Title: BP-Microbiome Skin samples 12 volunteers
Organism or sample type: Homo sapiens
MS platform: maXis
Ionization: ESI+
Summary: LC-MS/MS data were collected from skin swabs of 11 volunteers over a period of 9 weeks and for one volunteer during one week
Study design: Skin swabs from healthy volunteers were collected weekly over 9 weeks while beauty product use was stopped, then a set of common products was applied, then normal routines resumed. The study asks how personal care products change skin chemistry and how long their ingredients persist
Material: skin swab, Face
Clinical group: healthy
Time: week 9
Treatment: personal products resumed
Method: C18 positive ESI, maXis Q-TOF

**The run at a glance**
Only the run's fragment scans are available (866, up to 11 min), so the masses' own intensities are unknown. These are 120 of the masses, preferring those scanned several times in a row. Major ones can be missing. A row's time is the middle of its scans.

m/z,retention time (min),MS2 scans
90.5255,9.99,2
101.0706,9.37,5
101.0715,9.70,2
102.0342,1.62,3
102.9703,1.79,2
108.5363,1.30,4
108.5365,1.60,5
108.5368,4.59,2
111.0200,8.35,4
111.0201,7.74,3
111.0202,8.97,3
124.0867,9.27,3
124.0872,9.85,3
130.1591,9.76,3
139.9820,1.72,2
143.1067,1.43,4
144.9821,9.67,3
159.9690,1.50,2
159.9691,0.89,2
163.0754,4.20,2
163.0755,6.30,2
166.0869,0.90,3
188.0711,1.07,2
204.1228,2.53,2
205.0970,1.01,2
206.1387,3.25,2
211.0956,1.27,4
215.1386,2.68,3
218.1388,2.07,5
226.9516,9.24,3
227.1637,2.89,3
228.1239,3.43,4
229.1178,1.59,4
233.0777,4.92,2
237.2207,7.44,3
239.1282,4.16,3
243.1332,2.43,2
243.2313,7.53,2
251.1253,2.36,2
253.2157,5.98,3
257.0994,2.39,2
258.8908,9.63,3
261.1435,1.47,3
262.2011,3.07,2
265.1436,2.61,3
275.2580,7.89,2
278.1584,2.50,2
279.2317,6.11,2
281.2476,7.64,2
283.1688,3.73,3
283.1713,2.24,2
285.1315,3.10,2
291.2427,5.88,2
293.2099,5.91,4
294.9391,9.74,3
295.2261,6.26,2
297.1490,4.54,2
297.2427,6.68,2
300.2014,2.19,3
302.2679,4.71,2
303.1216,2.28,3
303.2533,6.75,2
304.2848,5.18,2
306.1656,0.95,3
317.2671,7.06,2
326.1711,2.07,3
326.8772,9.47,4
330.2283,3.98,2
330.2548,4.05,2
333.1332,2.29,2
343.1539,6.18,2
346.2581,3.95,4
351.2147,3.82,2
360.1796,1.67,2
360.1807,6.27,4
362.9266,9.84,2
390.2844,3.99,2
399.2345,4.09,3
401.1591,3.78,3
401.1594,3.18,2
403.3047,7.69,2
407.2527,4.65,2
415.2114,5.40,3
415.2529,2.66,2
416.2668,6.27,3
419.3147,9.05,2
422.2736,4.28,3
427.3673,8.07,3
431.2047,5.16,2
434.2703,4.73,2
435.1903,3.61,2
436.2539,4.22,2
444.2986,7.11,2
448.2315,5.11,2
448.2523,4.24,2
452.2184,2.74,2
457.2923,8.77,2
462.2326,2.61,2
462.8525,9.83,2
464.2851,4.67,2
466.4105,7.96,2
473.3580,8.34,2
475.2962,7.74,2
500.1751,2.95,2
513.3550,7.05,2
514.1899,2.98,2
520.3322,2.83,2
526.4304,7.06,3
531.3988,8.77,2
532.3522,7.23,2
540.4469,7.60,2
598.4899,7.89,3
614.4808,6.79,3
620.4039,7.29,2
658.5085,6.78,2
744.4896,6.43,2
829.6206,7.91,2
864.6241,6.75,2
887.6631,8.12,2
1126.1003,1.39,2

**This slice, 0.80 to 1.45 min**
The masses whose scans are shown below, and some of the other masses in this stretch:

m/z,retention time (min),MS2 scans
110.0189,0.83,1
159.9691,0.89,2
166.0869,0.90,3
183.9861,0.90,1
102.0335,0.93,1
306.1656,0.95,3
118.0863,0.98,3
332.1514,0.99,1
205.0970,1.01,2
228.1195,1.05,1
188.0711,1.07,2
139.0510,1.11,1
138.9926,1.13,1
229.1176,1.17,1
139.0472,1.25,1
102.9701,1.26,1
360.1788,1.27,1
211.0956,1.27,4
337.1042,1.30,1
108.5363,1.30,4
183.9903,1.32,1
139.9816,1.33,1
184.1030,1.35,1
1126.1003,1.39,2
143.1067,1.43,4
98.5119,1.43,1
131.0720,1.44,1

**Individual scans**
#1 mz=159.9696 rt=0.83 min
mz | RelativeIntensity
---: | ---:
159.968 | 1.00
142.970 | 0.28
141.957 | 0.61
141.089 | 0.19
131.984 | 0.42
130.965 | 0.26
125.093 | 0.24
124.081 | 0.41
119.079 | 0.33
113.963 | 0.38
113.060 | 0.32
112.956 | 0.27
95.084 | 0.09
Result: Ion formula probably C4H2NO4S+. A better scan would help confirm this. Much of the strong signal is not assigned to this ion.

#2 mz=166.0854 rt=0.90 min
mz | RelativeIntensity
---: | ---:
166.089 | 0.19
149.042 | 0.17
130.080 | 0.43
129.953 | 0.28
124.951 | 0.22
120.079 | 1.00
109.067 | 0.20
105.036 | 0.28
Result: The ion is C9H12NO2+. A better scan would help confirm this. Much of the strong signal is not assigned to this ion.

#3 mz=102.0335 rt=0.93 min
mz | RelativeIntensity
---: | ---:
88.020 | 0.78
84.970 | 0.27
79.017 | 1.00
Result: Ion formula probably C7H4N+. May be an in-source fragment. Much of the strong signal is not assigned to this ion.

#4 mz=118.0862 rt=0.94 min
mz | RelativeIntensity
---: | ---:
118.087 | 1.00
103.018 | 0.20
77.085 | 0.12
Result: Ion formula probably C5H12NO2+. A better scan would help confirm this.

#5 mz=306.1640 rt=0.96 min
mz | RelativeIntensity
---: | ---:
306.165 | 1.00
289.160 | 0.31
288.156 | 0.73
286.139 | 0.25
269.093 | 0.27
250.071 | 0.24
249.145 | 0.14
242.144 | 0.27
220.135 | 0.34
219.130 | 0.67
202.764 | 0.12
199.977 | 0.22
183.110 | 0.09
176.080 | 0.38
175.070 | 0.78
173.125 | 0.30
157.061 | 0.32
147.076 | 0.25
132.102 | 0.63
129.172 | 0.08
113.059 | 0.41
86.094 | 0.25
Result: Ion C12H24N3O6+, likely [M+H]+ of C12H23N3O6; structure open. Confidence 0.90.
Assigned peaks: 113.059 = C6H9O2+; 132.102 = C6H14NO2+; 147.076 = C5H11N2O3+; 157.061 = C6H9N2O3+; 175.070 = C6H11N2O4+; 249.145 = C10H21N2O5+ (loss of C2H3NO); 288.156 = C12H22N3O5+ (loss of H2O); 306.165 = C12H24N3O6+ precursor

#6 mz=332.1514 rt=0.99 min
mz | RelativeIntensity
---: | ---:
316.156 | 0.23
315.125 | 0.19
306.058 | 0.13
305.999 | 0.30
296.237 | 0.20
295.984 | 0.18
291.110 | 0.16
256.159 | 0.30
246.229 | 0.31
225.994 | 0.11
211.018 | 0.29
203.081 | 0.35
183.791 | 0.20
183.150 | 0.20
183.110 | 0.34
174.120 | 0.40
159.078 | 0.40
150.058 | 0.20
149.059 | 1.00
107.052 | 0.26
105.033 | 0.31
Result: Ion formula probably C18H22NO5+. A better scan would help confirm this. Much of the strong signal is not assigned to this ion.

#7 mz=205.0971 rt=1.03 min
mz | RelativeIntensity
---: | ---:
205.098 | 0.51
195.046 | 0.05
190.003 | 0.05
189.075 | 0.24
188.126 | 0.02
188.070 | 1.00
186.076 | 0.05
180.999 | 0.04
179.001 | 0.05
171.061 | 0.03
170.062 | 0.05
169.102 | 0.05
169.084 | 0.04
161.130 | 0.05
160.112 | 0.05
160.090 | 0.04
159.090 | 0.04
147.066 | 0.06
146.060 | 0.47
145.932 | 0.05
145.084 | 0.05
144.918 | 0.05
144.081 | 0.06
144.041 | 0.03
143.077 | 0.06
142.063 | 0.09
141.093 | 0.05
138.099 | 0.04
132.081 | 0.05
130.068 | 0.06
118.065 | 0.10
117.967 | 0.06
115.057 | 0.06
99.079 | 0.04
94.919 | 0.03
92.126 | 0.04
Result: Likely Tryptophan, NC(Cc1c[nH]c2ccccc12)C(=O)O (C11H12N2O2, [M+H]+). Confidence 0.87. Class: Indoles and derivatives. A better scan would help confirm this.
Chance of each structure for C11H12N2O2 [M+H]+: Tryptophan, NC(Cc1c[nH]c2ccccc12)C(=O)O 0.87; other 0.13
Assigned peaks: 118.065 = C8H8N+ (loss of C3H5NO2); 132.081 = C9H10N+ (loss of C2H3NO2); 144.081 = C10H10N+ (loss of CH3NO2); 146.060 = C9H8NO+ (loss of C2H5NO); 159.090 = C10H11N2+ tryptophan immonium; 188.070 = C11H10NO2+ (loss of NH3); 205.098 = C11H13N2O2+ precursor

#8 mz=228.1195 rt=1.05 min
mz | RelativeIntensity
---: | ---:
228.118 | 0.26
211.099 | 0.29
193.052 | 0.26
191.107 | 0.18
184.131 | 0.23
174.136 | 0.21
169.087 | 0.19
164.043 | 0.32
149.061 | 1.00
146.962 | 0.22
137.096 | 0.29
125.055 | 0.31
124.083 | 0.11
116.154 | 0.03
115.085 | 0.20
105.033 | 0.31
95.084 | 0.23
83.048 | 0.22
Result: Ion formula probably C9H19NNaO4+. This ion alone may not settle the call.

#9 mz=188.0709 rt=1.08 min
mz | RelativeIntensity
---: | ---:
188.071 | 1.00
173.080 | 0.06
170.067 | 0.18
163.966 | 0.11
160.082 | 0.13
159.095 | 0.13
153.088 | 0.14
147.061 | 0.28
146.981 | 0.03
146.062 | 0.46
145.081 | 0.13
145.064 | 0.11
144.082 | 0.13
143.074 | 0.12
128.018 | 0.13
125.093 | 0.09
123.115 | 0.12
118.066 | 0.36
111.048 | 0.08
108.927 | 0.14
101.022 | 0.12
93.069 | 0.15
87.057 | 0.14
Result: Appears at about the same time as scan 7, and together they fit one molecule, C11H12N2O2, as [M+H]+ there and [M+H-NH3]+ here. So this ion is probably C11H10NO2+.

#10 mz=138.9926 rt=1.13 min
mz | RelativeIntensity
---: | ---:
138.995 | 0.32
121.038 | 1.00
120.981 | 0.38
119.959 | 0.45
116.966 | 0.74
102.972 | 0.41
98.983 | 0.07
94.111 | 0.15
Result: Reads as inorganic or metal-containing ion. Confidence 0.80.

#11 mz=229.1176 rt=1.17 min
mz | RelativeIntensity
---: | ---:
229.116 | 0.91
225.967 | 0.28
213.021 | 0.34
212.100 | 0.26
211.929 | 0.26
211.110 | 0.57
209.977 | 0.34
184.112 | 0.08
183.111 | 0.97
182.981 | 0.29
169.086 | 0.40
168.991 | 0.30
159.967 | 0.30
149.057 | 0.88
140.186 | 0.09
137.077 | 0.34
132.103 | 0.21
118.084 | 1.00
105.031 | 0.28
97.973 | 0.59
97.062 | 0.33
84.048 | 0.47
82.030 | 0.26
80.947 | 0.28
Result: Ion formula probably C10H17N2O4+. A better scan would help confirm this.

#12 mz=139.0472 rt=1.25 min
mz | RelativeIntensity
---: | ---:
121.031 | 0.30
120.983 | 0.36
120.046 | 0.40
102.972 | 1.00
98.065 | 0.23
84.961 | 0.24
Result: Reads as inorganic or metal-containing ion. A better scan would help confirm this. Confidence 0.62.

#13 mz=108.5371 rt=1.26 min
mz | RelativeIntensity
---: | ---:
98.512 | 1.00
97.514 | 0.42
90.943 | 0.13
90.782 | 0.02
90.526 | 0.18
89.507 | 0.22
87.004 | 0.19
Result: Reads as inorganic or metal-containing ion. A better scan would help confirm this. Confidence 0.74.

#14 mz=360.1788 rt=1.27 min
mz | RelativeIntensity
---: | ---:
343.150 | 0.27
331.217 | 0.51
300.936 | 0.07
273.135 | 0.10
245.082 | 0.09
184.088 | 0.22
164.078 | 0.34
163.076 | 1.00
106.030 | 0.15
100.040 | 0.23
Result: Ion formula probably C20H26NO5+. A better scan would help confirm this. Confidence 0.84.
Assigned peaks: 100.040 = C4H6NO2+; 106.030 = C6H4NO+; 163.076 = C10H11O2+; 245.082 = C14H13O4+; 343.150 = C20H23O5+ (loss of NH3)

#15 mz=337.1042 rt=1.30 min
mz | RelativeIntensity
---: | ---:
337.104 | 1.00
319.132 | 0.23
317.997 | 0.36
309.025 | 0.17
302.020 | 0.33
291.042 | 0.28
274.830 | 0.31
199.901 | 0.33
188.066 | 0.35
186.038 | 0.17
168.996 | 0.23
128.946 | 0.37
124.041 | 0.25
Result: Ion formula probably C18H18NaO5+. This ion alone may not settle the call. Much of the strong signal is not assigned to this ion.

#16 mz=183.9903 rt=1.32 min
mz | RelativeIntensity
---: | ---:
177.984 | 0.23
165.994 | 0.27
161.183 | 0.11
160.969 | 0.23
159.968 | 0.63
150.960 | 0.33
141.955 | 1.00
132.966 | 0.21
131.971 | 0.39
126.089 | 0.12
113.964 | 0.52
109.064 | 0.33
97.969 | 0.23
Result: Reads as inorganic or metal-containing ion. Confidence 0.80.

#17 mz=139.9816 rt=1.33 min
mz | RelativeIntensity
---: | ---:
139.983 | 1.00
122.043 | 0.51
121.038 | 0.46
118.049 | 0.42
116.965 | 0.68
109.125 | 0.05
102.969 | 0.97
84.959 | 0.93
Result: Reads as inorganic or metal-containing ion. Confidence 0.80.

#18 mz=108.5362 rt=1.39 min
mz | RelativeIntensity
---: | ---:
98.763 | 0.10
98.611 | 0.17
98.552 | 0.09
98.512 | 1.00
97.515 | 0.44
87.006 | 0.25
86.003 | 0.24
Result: Reads as inorganic or metal-containing ion. A better scan would help confirm this. Confidence 0.78.

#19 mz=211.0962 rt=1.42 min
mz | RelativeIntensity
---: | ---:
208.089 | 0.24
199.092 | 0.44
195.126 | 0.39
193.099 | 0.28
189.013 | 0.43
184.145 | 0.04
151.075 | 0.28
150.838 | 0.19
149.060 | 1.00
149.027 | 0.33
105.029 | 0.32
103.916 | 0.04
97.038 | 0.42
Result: Ion formula probably C11H15O4+. Much of the strong signal is not assigned to this ion.

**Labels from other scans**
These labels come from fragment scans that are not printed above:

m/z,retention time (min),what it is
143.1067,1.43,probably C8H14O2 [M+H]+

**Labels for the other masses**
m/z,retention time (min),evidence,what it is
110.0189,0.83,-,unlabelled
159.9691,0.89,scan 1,tentatively C4H2NO4S+ (the spectrum may be mixed)
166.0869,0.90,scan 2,probably C9H12NO2+ (the spectrum may be mixed)
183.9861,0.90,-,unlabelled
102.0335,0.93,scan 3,tentatively C7H4N+ (the spectrum may be mixed)
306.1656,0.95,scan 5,probably C12H23N3O6 [M+H]+
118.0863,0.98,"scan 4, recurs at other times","tentatively C5H12NO2+ (perhaps background, or a peak's tail)"
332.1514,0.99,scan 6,tentatively C18H22NO5+ (the spectrum may be mixed)
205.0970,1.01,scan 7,"likely Tryptophan, C11H12N2O2 [M+H]+"
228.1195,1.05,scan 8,tentatively C9H19NNaO4+
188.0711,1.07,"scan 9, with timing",probably [M+H-NH3]+ of the molecule that gives 205.0970 (likely Tryptophan)
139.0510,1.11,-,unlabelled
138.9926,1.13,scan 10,probably an inorganic or metal-containing ion
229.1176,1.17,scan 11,tentatively C10H17N2O4+
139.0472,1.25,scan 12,probably an inorganic or metal-containing ion
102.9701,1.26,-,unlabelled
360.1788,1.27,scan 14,tentatively C20H26NO5+
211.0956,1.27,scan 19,tentatively C11H15O4+ (the spectrum may be mixed)
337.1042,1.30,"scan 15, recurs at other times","tentatively C18H18NaO5+ (the spectrum may be mixed) (perhaps background, or a peak's tail)"
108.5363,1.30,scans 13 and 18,probably an inorganic or metal-containing ion
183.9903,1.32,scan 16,probably an inorganic or metal-containing ion
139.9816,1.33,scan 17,probably an inorganic or metal-containing ion
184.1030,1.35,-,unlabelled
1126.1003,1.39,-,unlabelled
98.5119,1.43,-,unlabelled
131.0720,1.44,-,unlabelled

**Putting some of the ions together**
- At 1.01 min, 2 masses probably come from one molecule, likely Tryptophan (C11H12N2O2): 205.0970 [M+H]+ and 188.0711 [M+H-NH3]+.